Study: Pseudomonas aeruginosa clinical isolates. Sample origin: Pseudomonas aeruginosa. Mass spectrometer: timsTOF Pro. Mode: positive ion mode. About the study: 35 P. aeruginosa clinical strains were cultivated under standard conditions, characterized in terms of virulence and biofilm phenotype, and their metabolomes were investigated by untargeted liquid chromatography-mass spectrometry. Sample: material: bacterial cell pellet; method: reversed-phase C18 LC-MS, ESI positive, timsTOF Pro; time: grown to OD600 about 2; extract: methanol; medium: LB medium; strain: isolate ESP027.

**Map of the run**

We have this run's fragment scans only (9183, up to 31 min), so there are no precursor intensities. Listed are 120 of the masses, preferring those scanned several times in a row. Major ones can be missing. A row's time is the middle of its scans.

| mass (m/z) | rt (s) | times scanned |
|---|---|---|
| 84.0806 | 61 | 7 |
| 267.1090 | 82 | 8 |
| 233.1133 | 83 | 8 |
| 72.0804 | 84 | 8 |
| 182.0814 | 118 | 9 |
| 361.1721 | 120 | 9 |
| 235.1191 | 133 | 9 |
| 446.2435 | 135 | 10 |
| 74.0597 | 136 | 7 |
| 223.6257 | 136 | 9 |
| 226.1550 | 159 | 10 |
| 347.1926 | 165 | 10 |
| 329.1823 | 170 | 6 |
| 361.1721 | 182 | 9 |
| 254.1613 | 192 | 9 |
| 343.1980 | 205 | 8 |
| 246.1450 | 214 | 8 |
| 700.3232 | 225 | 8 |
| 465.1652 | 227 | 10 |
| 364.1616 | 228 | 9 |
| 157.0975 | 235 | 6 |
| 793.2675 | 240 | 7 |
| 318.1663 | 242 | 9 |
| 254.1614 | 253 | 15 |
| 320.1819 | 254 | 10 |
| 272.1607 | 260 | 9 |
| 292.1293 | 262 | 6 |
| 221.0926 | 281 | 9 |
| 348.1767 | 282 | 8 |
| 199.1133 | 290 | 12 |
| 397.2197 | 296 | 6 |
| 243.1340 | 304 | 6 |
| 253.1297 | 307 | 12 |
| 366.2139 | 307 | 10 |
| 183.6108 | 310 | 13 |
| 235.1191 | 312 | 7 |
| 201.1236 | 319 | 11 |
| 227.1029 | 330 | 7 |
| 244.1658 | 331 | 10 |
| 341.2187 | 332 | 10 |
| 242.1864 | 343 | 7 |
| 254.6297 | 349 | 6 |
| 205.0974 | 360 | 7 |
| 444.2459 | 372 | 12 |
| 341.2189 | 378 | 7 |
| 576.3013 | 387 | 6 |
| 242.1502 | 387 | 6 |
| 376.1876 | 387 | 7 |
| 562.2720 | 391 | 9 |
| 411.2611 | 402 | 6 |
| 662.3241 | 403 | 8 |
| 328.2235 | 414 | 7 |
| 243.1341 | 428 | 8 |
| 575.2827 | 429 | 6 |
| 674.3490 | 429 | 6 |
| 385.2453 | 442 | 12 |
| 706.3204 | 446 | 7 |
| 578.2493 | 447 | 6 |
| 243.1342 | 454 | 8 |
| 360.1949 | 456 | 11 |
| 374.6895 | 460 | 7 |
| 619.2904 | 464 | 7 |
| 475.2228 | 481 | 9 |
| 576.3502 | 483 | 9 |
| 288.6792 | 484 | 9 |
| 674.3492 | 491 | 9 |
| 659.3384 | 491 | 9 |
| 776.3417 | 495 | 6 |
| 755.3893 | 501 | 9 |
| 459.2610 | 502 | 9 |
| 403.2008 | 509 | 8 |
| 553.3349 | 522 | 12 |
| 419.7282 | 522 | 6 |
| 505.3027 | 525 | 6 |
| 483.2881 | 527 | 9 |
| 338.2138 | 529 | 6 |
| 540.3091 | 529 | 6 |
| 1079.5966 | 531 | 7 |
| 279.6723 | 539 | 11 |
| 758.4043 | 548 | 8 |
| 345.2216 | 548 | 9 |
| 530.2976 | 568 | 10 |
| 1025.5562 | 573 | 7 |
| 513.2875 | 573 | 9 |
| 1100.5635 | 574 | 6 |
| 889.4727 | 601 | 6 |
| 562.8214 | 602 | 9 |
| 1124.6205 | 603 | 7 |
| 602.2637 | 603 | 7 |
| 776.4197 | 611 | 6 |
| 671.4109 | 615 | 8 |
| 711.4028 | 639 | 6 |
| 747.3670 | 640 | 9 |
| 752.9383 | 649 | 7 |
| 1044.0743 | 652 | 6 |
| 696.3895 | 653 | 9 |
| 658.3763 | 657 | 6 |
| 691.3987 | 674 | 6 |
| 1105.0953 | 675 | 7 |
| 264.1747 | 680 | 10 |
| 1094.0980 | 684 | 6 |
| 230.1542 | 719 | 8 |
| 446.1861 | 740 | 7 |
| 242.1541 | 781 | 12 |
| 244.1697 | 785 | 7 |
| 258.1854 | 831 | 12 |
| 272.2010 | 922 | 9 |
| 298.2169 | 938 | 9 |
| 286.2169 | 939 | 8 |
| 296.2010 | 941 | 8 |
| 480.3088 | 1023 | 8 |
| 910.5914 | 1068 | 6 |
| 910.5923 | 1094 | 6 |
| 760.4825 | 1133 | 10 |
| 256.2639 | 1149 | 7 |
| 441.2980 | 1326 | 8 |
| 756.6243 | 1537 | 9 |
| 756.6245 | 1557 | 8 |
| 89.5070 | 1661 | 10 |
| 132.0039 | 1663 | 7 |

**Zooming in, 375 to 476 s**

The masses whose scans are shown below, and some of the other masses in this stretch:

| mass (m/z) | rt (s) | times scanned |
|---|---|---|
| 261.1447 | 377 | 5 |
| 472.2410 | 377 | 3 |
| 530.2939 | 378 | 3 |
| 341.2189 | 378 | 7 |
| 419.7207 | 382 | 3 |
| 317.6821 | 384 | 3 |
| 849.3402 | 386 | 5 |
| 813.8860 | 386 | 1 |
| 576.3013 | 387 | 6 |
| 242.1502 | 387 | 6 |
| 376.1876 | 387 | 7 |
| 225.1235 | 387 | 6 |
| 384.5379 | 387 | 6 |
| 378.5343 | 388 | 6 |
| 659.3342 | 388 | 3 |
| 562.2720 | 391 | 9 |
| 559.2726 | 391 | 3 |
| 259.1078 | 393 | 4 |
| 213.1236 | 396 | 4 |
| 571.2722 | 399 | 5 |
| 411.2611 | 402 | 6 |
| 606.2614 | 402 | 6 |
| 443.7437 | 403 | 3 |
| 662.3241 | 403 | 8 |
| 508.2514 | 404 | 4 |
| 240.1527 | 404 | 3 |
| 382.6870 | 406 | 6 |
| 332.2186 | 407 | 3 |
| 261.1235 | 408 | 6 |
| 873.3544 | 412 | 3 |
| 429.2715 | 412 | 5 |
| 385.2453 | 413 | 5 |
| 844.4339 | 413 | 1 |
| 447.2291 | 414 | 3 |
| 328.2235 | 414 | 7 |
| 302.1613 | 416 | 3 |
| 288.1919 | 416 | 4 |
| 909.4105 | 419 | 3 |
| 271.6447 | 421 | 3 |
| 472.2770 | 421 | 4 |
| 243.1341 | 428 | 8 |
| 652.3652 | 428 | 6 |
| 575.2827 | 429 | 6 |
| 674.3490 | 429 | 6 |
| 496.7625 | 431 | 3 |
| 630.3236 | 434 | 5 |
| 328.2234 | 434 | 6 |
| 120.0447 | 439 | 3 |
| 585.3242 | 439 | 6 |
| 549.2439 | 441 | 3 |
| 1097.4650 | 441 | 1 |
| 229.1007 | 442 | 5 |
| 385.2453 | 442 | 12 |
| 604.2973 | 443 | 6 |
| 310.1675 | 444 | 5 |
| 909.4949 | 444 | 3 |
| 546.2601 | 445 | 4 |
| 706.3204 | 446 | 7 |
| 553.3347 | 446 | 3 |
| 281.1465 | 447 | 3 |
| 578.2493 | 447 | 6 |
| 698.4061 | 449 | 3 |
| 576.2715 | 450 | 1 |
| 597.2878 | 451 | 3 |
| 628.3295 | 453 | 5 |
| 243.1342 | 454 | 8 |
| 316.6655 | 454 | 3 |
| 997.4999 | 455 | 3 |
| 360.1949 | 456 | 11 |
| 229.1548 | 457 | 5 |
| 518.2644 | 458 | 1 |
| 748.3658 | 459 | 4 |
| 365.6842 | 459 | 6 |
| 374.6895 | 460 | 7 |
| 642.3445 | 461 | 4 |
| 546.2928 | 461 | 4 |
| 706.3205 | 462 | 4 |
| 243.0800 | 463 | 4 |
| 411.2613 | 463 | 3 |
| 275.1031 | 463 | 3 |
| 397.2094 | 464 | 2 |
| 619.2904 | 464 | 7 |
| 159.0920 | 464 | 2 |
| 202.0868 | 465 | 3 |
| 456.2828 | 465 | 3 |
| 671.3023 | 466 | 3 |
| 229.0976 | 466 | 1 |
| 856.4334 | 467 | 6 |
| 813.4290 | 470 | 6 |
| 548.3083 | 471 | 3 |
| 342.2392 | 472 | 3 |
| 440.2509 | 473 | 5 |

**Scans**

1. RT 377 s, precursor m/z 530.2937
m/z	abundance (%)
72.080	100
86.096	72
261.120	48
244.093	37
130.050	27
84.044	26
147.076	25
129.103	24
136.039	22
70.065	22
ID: Tentatively CCC(C)C(N)C(=O)NCC(=O)NC(C(=O)NC(CC(N)=O)C(=O)NC(CCC(N)=O)C(=O)O)C(C)C or a related isomer (C22H39N7O8, [M+H]+). Class: Polypeptides.
Structure candidates for C22H39N7O8 [M+H]+, most likely first:
  CCC(C)C(N)C(=O)NCC(=O)NC(C(=O)NC(CC(N)=O)C(=O)NC(CCC(N)=O)C(=O)O)C(C)C (31%)
  something else (69%)
Peak assignments:
  70.065 C4H8N+
  72.080 C4H10N+
  84.044 C4H6NO+
  86.096 C5H12N+
  129.103 C6H13N2O+
  130.050 C5H8NO3+
  136.039 C7H6NO2+
  147.076 C5H11N2O3+
  244.093 C9H14N3O5+
  261.120 C9H17N4O5+

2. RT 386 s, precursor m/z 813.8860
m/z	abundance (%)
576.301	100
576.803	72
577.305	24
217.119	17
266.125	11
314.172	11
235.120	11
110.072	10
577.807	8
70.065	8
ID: By mass alone: 110.072 C5H8N3+, 70.065 C4H8N+. No formula scored well. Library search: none.

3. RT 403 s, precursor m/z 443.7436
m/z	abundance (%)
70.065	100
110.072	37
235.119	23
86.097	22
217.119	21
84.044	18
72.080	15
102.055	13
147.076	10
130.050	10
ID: By mass alone: 147.076 C5H11N2O3+, 130.050 C5H8NO3+, 110.072 C5H8N3+, 102.055 C4H8NO2+, 86.097 C5H12N+, 84.044 C4H6NO+, 72.080 C4H10N+, 70.065 C4H8N+. Commonly read as 110.072 (histidine immonium), 86.097 (leucine or isoleucine immonium), 84.044 (glutamate or glutamine fragment), though other structures fit. No formula scored well. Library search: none.

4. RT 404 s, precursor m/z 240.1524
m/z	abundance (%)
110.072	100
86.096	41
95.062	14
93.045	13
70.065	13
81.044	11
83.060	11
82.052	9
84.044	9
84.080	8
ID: By mass alone: 93.045 C5H5N2+, 86.096 C5H12N+, 84.080 C5H10N+, 83.060 C4H7N2+, 70.065 C4H8N+. Commonly read as 86.096 (leucine or isoleucine immonium), though other structures fit. No formula scored well. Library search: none.

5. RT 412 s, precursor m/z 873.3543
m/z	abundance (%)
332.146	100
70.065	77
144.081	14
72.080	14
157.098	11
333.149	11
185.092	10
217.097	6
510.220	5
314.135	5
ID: By mass alone: 157.098 C7H13N2O2+, 144.081 C10H10N+, 72.080 C4H10N+, 70.065 C4H8N+. Commonly read as 70.065 (proline immonium), though other structures fit. No formula scored well. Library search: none.

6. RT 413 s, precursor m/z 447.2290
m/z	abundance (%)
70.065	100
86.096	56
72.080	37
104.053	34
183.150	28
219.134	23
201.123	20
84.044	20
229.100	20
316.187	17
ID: C19H35N4O6S+; most likely C19H34N4O6S as [M+H]+. No structure assigned.
Peak assignments:
  70.065 C4H8N+
  72.080 C4H10N+
  84.044 C4H6NO+
  86.096 C5H12N+
  104.053 C4H10NS+
  183.150 C10H19N2O+
  201.123 C9H17N2O3+
  219.134 C9H19N2O4+
  229.100 C10H17N2O2S+
  316.187 C14H26N3O5+ loss of C5H9NOS

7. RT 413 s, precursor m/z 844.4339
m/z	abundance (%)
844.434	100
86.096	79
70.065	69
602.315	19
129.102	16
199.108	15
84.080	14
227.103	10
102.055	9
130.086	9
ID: By mass alone: 130.086 C6H12NO2+, 129.102 C6H13N2O+, 102.055 C4H8NO2+, 86.096 C5H12N+, 70.065 C4H8N+. Commonly read as 86.096 (leucine or isoleucine immonium), 70.065 (proline immonium), though other structures fit. No formula scored well. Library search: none.

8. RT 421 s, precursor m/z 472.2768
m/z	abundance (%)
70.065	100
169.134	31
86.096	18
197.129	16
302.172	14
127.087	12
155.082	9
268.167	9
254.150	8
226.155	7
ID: C21H38N5O7+; most likely C21H37N5O7 as [M+H]+. No structure assigned. Class: Polypeptides. A better scan would help confirm this.
Peak assignments:
  70.065 C4H8N+
  86.096 C5H12N+
  127.087 C6H11N2O+
  155.082 C7H11N2O2+
  169.134 C9H17N2O+
  197.129 C10H17N2O2+
  226.155 C11H20N3O2+
  254.150 C12H20N3O3+
  268.167 C13H22N3O3+
  302.172 C13H24N3O5+ loss of C8H14N2O2

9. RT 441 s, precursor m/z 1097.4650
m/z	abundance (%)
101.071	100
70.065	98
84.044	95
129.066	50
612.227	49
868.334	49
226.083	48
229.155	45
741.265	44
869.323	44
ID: By mass alone: 129.066 C5H9N2O2+, 101.071 C4H9N2O+, 84.044 C4H6NO+, 70.065 C4H8N+. Commonly read as 84.044 (glutamate or glutamine fragment), 70.065 (proline immonium), though other structures fit. No formula scored well. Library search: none.

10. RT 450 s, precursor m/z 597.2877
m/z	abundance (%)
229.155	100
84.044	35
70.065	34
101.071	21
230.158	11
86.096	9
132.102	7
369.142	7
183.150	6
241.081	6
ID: C26H41N6O10+; most likely C26H40N6O10 as [M+H]+. No structure assigned.
Peak assignments:
  70.065 C4H8N+
  84.044 C4H6NO+
  86.096 C5H12N+
  101.071 C4H9N2O+
  132.102 C6H14NO2+
  183.150 C10H19N2O+
  229.155 C11H21N2O3+
  241.081 C10H13N2O5+
  369.142 C15H21N4O7+

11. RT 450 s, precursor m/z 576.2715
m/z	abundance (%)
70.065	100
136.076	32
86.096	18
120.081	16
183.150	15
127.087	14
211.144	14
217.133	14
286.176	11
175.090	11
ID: By mass alone: 136.076 C8H10NO+, 127.087 C6H11N2O+, 120.081 C8H10N+, 86.096 C5H12N+, 70.065 C4H8N+. Commonly read as 136.076 (tyrosine immonium), 120.081 (phenylalanine immonium), 86.096 (leucine or isoleucine immonium), though other structures fit. No formula scored well. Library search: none.

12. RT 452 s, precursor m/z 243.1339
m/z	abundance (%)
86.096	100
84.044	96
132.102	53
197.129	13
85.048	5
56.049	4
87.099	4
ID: Level 3: related to the [M+H]+ ion of Pyroglutamylvaline, CC(C)C(NC(=O)C1CCC(=O)N1)C(=O)O, with +CH2 (+14.0157 Da). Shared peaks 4, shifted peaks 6. Formula C11H18N2O4, [M+H]+. Most simply one more CH2 (methylated form or homolog), position undetermined. Treat the relationship as a lead only.
Peak assignments:
  56.049 C3H6N+ loss of C8H13NO4
  84.044 C4H6NO+ loss of C7H13NO3
  86.096 C5H12N+ loss of C6H7NO4
  132.102 C6H14NO2+ loss of C5H5NO2
  197.129 C10H17N2O2+ loss of CH2O2

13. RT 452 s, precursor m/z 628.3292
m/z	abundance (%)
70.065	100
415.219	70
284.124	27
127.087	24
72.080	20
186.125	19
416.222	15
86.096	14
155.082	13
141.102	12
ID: C27H46N7O10+; most likely C27H45N7O10 as [M+H]+. No structure assigned. Class: Carboxylic acids and derivatives.
Peak assignments:
  70.065 C4H8N+
  72.080 C4H10N+
  86.096 C5H12N+
  127.087 C6H11N2O+
  141.102 C7H13N2O+
  155.082 C7H11N2O2+
  186.125 C8H16N3O2+
  284.124 C12H18N3O5+
  415.219 C18H31N4O7+

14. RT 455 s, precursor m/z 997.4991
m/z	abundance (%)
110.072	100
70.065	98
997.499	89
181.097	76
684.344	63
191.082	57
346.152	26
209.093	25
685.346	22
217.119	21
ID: By mass alone: 70.065 C4H8N+. Commonly read as 70.065 (proline immonium), though other structures fit. No formula scored well. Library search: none.

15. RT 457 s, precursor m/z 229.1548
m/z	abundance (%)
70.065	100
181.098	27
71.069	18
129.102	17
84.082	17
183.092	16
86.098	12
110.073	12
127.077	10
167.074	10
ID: Ion formula C11H21N2O3+; adduct and structure open. Class: Carboxylic acids and derivatives. May be an in-source fragment.
Peak assignments:
  70.065 C4H8N+ loss of C7H13NO3
  84.082 C5H10N+ loss of C6H11NO3
  129.102 C6H13N2O+ loss of C5H8O2
  181.098 C9H13N2O2+

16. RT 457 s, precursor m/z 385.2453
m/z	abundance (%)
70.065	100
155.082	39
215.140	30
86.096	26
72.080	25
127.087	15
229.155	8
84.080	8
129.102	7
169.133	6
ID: C18H33N4O5+; most likely C18H32N4O5 as [M+H]+. No structure assigned. Class: Polypeptides.
Peak assignments:
  70.065 C4H8N+
  72.080 C4H10N+
  84.080 C5H10N+
  86.096 C5H12N+
  127.087 C6H11N2O+
  129.102 C6H13N2O+
  155.082 C7H11N2O2+
  169.133 C9H17N2O+
  215.140 C10H19N2O3+ loss of C8H14N2O2
  229.155 C11H21N2O3+ loss of C7H12N2O2

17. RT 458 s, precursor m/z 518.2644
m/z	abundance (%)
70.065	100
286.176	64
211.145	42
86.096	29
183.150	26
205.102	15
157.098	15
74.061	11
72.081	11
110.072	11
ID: C22H40N5O7S+; most likely C22H39N5O7S as [M+H]+. No structure assigned. Class: Polypeptides.
Peak assignments:
  70.065 C4H8N+
  72.081 C4H10N+
  74.061 C3H8NO+
  86.096 C5H12N+
  110.072 C5H8N3+
  157.098 C7H13N2O2+
  183.150 C10H19N2O+
  211.145 C11H19N2O2+
  286.176 C13H24N3O4+

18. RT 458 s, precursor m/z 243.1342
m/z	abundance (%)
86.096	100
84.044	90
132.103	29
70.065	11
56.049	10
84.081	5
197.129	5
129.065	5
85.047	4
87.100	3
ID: Ion formula C11H19N2O4+; adduct and structure open. Class: Carboxylic acids and derivatives. May be an in-source fragment.
Peak assignments:
  56.049 C3H6N+ loss of C8H13NO4
  70.065 C4H8N+ loss of C7H11NO4
  84.044 C4H6NO+ loss of C7H13NO3
  84.081 C5H10N+ loss of C6H9NO4
  86.096 C5H12N+ loss of C6H7NO4
  129.065 C5H9N2O2+ loss of C6H10O2
  197.129 C10H17N2O2+ loss of CH2O2

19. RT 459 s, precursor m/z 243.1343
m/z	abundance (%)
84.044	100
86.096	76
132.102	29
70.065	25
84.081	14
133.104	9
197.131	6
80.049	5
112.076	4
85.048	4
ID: Ion formula C11H19N2O4+; adduct and structure open. Class: Carboxylic acids and derivatives. May be an in-source fragment.
Peak assignments:
  70.065 C4H8N+ loss of C7H11NO4
  80.049 C5H6N+ loss of C6H13NO4
  84.044 C4H6NO+ loss of C7H13NO3
  84.081 C5H10N+ loss of C6H9NO4
  86.096 C5H12N+ loss of C6H7NO4
  112.076 C6H10NO+ loss of C5H9NO3
  132.102 C6H14NO2+ loss of C5H5NO2

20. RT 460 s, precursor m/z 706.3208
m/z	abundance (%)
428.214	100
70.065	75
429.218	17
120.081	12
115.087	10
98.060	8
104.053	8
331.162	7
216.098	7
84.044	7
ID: C32H48N7O9S+; most likely C32H47N7O9S as [M+H]+. No structure assigned.
Structure candidates for C32H47N7O9S [M+H]+, most likely first:
  CSCCC(N)C(=O)NC(Cc1ccccc1)C(=O)N1CCCC1C(=O)N1CCCC1C(=O)NC(CCC(N)=O)C(=O)NC(CO)C(=O)O (in silico) (22%)
  something else (78%)
Peak assignments:
  70.065 C4H8N+
  84.044 C4H6NO+
  98.060 C5H8NO+
  104.053 C4H10NS+
  115.087 C5H11N2O+
  120.081 C8H10N+
  216.098 C8H14N3O4+
  331.162 C13H23N4O6+
  428.214 C18H30N5O7+

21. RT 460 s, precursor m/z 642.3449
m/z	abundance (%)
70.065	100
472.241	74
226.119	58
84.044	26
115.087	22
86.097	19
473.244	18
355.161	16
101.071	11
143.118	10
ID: C28H48N7O10+; most likely C28H47N7O10 as [M+H]+. No structure assigned.
Peak assignments:
  70.065 C4H8N+
  84.044 C4H6NO+
  86.097 C5H12N+
  101.071 C4H9N2O+
  115.087 C5H11N2O+
  143.118 C7H15N2O+
  226.119 C10H16N3O3+
  472.241 C20H34N5O8+ loss of C8H14N2O2

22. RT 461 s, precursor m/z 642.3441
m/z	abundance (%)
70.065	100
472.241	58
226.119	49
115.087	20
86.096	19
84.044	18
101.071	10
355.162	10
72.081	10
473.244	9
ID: C28H48N7O10+; most likely C28H47N7O10 as [M+H]+. No structure assigned.
Peak assignments:
  70.065 C4H8N+
  72.081 C4H10N+
  84.044 C4H6NO+
  86.096 C5H12N+
  101.071 C4H9N2O+
  115.087 C5H11N2O+
  226.119 C10H16N3O3+
  355.162 C15H23N4O6+
  472.241 C20H34N5O8+ loss of C8H14N2O2

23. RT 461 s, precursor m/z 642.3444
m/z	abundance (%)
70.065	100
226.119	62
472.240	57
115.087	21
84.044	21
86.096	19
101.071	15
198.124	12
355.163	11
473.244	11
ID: C28H48N7O10+; most likely C28H47N7O10 as [M+H]+. No structure assigned.
Peak assignments:
  70.065 C4H8N+
  84.044 C4H6NO+
  86.096 C5H12N+
  101.071 C4H9N2O+
  115.087 C5H11N2O+
  198.124 C9H16N3O2+
  226.119 C10H16N3O3+
  472.240 C20H34N5O8+ loss of C8H14N2O2

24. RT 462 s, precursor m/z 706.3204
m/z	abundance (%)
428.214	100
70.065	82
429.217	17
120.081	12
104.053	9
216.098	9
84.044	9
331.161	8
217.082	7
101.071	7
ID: C32H48N7O9S+; most likely C32H47N7O9S as [M+H]+. No structure assigned. Class: Polypeptides.
Structure candidates for C32H47N7O9S [M+H]+, most likely first:
  CSCCC(N)C(=O)NC(Cc1ccccc1)C(=O)N1CCCC1C(=O)N1CCCC1C(=O)NC(CCC(N)=O)C(=O)NC(CO)C(=O)O (in silico) (18%)
  something else (82%)
Peak assignments:
  70.065 C4H8N+
  84.044 C4H6NO+
  101.071 C4H9N2O+
  104.053 C4H10NS+
  120.081 C8H10N+
  216.098 C8H14N3O4+
  217.082 C8H13N2O5+
  331.161 C13H23N4O6+

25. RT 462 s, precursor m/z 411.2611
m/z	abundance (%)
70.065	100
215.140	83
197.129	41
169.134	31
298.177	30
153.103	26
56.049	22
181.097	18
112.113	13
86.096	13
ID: C20H35N4O5+; most likely C20H34N4O5 as [M+H]+. No structure assigned. Class: Polypeptides.
Peak assignments:
  56.049 C3H6N+
  70.065 C4H8N+
  86.096 C5H12N+
  112.113 C7H14N+
  153.103 C8H13N2O+
  169.134 C9H17N2O+
  181.097 C9H13N2O2+
  197.129 C10H17N2O2+
  215.140 C10H19N2O3+ loss of C10H16N2O2
  298.177 C14H24N3O4+ loss of C6H11NO

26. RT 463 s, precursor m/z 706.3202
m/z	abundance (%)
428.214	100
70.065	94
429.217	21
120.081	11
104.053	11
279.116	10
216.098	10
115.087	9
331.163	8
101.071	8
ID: C32H48N7O9S+; most likely C32H47N7O9S as [M+H]+. No structure assigned. Class: Polypeptides.
Structure candidates for C32H47N7O9S [M+H]+, most likely first:
  CSCCC(N)C(=O)NC(Cc1ccccc1)C(=O)N1CCCC1C(=O)N1CCCC1C(=O)NC(CCC(N)=O)C(=O)NC(CO)C(=O)O (in silico) (18%)
  something else (82%)
Peak assignments:
  70.065 C4H8N+
  101.071 C4H9N2O+
  104.053 C4H10NS+
  115.087 C5H11N2O+
  120.081 C8H10N+
  216.098 C8H14N3O4+
  428.214 C18H30N5O7+

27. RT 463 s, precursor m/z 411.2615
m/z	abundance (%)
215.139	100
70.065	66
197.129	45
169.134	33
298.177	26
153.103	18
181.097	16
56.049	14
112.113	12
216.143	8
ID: C20H35N4O5+; most likely C20H34N4O5 as [M+H]+. No structure assigned. Class: Polypeptides.
Peak assignments:
  56.049 C3H6N+
  70.065 C4H8N+
  112.113 C7H14N+
  153.103 C8H13N2O+
  169.134 C9H17N2O+
  181.097 C9H13N2O2+
  197.129 C10H17N2O2+
  215.139 C10H19N2O3+ loss of C10H16N2O2
  298.177 C14H24N3O4+ loss of C6H11NO

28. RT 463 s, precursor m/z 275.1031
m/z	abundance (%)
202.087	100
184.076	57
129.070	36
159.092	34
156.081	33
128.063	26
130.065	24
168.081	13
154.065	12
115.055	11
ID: Formula only (level 4): C14H14N2O4, [M+H]+.
Peak assignments:
  115.055 C9H7+ loss of C5H8N2O4
  128.063 C10H8+•
  129.070 C10H9+ loss of C4H6N2O4
  130.065 C9H8N+ loss of C5H7NO4
  154.065 C11H8N+ loss of C3H7NO4
  156.081 C11H10N+ loss of C3H5NO4
  159.092 C10H11N2+ loss of C4H4O4
  168.081 C12H10N+ loss of C2H5NO4
  184.076 C12H10NO+ loss of C2H5NO3
  202.087 C12H12NO2+ loss of C2H3NO2

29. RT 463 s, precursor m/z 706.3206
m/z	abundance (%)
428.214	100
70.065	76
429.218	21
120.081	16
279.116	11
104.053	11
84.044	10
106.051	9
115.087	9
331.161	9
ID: C32H48N7O9S+; most likely C32H47N7O9S as [M+H]+. No structure assigned. Class: Polypeptides.
Structure candidates for C32H47N7O9S [M+H]+, most likely first:
  CSCCC(N)C(=O)NC(Cc1ccccc1)C(=O)N1CCCC1C(=O)N1CCCC1C(=O)NC(CCC(N)=O)C(=O)NC(CO)C(=O)O (in silico) (18%)
  something else (82%)
Peak assignments:
  70.065 C4H8N+
  84.044 C4H6NO+
  104.053 C4H10NS+
  106.051 C3H8NO3+
  115.087 C5H11N2O+
  120.081 C8H10N+
  331.161 C13H23N4O6+
  428.214 C18H30N5O7+

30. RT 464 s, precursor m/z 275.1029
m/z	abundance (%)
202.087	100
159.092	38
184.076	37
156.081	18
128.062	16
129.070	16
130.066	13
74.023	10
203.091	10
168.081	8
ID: Best formula C14H14N2O4 as [M+H]+; not identified further.
Peak assignments:
  74.023 C2H4NO2+
  128.062 C10H8+•
  129.070 C10H9+ loss of C4H6N2O4
  130.066 C9H8N+ loss of C5H7NO4
  156.081 C11H10N+ loss of C3H5NO4
  159.092 C10H11N2+ loss of C4H4O4
  168.081 C12H10N+ loss of C2H5NO4
  184.076 C12H10NO+ loss of C2H5NO3
  202.087 C12H12NO2+ loss of C2H3NO2

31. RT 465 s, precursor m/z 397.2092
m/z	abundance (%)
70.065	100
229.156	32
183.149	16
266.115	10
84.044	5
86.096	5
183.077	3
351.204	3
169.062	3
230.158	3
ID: C18H29N4O6+; most likely C18H28N4O6 as [M+H]+. No structure assigned. Class: Polypeptides.
Structure candidates for C18H28N4O6 [M+H]+, most likely first:
  CCC(C)C(NC(=O)C1CCCN1C(=O)CNC(=O)C1CCC(=O)N1)C(=O)O (in silico) (11%)
  CC(C)CC(NC(=O)C1CCCN1C(=O)CNC(=O)C1CCC(=O)N1)C(=O)O (in silico) (3%)
  something else (86%)
Peak assignments:
  70.065 C4H8N+
  84.044 C4H6NO+
  86.096 C5H12N+
  183.149 C10H19N2O+
  229.156 C11H21N2O3+ loss of C7H8N2O3
  266.115 C12H16N3O4+ loss of C6H13NO2

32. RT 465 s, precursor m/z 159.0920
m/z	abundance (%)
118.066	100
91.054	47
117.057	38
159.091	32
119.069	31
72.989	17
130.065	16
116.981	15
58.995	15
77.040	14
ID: Ion formula C10H11N2+; adduct and structure open.
Peak assignments:
  91.054 C7H7+ loss of C3H4N2
  117.057 C8H7N+•
  118.066 C8H8N+ loss of C2H3N
  130.065 C9H8N+ loss of CH3N
  159.091 C10H11N2+ precursor

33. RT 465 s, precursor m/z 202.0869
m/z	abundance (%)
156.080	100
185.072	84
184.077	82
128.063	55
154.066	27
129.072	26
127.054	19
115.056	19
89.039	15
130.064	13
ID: Precursor loses H2O to 184.077. By mass alone: 89.039 C7H5+. No formula scored well. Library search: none.

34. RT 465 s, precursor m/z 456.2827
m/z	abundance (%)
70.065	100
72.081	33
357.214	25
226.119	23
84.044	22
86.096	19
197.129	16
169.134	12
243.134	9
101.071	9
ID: C21H38N5O6+; most likely C21H37N5O6 as [M+H]+. No structure assigned.
Peak assignments:
  70.065 C4H8N+
  72.081 C4H10N+
  84.044 C4H6NO+
  86.096 C5H12N+
  101.071 C4H9N2O+
  169.134 C9H17N2O+
  197.129 C10H17N2O2+
  226.119 C10H16N3O3+
  243.134 C11H19N2O4+
  357.214 C16H29N4O5+ loss of C5H9NO

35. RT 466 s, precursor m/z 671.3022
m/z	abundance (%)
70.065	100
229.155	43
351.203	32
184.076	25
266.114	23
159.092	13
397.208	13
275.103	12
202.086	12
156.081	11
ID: By mass alone: 159.092 C10H11N2+, 156.081 C11H10N+, 70.065 C4H8N+. Commonly read as 70.065 (proline immonium), though other structures fit. No formula scored well. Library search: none.

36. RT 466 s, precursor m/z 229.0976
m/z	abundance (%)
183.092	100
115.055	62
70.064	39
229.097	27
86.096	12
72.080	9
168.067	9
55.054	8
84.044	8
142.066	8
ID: Ion formula C13H13N2O2+; adduct and structure open.
Peak assignments:
  55.054 C4H7+ loss of C9H6N2O2
  70.064 C4H8N+ loss of C9H5NO2
  84.044 C4H6NO+ loss of C9H7NO
  115.055 C9H7+ loss of C4H6N2O2
  183.092 C12H11N2+ loss of CH2O2
  229.097 C13H13N2O2+ precursor

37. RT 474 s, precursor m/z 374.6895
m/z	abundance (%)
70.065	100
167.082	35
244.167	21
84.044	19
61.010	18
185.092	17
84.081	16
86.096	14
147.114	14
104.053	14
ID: By mass alone: 167.082 C8H11N2O2+, 86.096 C5H12N+, 84.081 C5H10N+, 84.044 C4H6NO+, 70.065 C4H8N+. Commonly read as 84.081 (lysine or pipecolate immonium), 84.044 (glutamate or glutamine fragment), 70.065 (proline immonium), though other structures fit. No formula scored well. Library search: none.

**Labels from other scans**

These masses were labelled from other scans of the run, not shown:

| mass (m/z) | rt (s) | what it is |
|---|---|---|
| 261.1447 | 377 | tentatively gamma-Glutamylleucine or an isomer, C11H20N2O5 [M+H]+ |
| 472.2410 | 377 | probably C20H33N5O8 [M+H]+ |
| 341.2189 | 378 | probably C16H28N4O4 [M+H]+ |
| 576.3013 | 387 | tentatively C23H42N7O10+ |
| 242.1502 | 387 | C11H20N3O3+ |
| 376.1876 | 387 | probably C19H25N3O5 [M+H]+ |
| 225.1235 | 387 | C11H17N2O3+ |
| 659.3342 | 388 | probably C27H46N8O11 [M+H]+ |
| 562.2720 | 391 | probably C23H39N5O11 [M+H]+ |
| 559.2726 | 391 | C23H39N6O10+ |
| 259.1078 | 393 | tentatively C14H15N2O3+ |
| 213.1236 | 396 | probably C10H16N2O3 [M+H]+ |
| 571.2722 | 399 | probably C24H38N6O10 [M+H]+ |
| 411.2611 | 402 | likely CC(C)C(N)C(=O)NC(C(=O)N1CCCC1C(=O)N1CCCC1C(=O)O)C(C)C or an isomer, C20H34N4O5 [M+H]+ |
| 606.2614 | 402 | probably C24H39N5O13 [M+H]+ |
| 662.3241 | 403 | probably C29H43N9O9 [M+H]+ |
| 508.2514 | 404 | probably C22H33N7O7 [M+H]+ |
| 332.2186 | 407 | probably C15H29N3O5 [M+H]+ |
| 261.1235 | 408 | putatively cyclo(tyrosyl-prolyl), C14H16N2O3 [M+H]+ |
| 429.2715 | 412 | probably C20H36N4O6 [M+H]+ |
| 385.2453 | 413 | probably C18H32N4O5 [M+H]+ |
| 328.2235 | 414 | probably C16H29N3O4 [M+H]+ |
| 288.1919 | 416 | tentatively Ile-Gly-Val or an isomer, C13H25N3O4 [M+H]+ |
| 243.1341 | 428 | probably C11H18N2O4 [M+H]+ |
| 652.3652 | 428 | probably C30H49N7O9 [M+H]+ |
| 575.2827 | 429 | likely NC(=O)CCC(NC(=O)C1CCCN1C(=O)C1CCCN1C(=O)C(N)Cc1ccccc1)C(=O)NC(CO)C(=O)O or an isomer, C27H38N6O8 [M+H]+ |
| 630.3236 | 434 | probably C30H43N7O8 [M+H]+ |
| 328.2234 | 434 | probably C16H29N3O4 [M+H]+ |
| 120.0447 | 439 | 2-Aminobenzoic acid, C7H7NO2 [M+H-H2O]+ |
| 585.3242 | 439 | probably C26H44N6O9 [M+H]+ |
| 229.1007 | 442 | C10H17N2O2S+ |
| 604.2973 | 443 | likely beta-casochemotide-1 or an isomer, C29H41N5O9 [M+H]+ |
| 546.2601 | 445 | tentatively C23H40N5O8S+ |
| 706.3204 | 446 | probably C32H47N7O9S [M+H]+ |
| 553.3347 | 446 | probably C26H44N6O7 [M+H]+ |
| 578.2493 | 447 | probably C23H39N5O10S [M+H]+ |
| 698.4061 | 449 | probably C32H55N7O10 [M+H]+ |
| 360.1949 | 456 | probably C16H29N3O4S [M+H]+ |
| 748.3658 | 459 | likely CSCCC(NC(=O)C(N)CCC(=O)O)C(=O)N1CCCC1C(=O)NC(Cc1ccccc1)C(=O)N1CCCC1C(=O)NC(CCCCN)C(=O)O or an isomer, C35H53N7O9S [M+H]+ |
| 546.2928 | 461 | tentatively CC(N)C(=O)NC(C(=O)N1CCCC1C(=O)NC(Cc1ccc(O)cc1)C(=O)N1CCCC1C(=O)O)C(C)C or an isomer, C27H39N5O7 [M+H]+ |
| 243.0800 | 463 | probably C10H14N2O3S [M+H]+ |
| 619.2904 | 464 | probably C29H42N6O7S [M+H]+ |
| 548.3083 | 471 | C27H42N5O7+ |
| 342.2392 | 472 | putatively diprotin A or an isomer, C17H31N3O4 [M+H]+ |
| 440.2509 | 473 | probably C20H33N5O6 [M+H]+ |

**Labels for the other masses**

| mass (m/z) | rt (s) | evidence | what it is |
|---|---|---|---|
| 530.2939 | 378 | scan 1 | tentatively CCC(C)C(N)C(=O)NCC(=O)NC(C(=O)NC(CC(N)=O)C(=O)NC(CCC(N)=O)C(=O)O)C(C)C or an isomer, C22H39N7O8 [M+H]+ |
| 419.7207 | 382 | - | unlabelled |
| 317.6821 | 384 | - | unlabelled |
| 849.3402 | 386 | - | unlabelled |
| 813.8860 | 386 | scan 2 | unlabelled |
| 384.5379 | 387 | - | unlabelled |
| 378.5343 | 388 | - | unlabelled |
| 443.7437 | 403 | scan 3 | unlabelled |
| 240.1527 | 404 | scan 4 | unlabelled |
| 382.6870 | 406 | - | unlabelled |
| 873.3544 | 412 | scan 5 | unlabelled |
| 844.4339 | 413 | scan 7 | unlabelled |
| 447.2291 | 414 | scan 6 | probably C19H34N4O6S [M+H]+ |
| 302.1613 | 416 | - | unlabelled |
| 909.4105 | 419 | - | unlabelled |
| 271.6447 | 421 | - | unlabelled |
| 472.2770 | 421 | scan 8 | probably C21H37N5O7 [M+H]+ |
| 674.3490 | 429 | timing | probably [M+Na]+ of the molecule that gives 652.3652 (C30H49N7O9) |
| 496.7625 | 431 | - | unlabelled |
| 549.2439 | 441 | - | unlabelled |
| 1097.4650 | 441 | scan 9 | unlabelled |
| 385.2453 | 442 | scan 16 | probably C18H32N4O5 [M+H]+ |
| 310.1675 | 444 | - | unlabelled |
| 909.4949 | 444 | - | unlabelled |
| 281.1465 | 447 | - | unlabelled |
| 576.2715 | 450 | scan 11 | unlabelled |
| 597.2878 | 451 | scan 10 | probably C26H40N6O10 [M+H]+ |
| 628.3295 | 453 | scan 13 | probably C27H45N7O10 [M+H]+ |
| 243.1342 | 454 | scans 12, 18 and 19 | probably C11H18N2O4 [M+H]+ |
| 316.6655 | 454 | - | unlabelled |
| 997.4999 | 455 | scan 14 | unlabelled |
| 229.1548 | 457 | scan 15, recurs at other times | C11H21N2O3+ (perhaps background, or a peak's tail) |
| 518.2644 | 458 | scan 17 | probably C22H39N5O7S [M+H]+ |
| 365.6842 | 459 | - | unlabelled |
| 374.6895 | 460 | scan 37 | unlabelled |
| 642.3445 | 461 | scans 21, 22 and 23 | probably C28H47N7O10 [M+H]+ |
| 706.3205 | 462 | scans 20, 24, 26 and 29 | probably C32H47N7O9S [M+H]+ |
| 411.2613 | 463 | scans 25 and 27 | probably C20H34N4O5 [M+H]+ |
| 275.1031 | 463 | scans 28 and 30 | probably C14H14N2O4 [M+H]+ |
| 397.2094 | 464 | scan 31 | probably C18H28N4O6 [M+H]+ |
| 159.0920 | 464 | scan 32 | C10H11N2+ |
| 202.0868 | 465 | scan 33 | unlabelled |
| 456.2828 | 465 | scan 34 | probably C21H37N5O6 [M+H]+ |
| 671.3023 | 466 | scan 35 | unlabelled |
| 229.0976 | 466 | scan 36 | C13H13N2O2+ |
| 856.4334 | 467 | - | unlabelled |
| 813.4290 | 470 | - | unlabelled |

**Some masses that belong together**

- At 428 s, 2 masses probably come from one molecule, C30H49N7O9: 652.3652 [M+H]+ and 674.3490 [M+Na]+.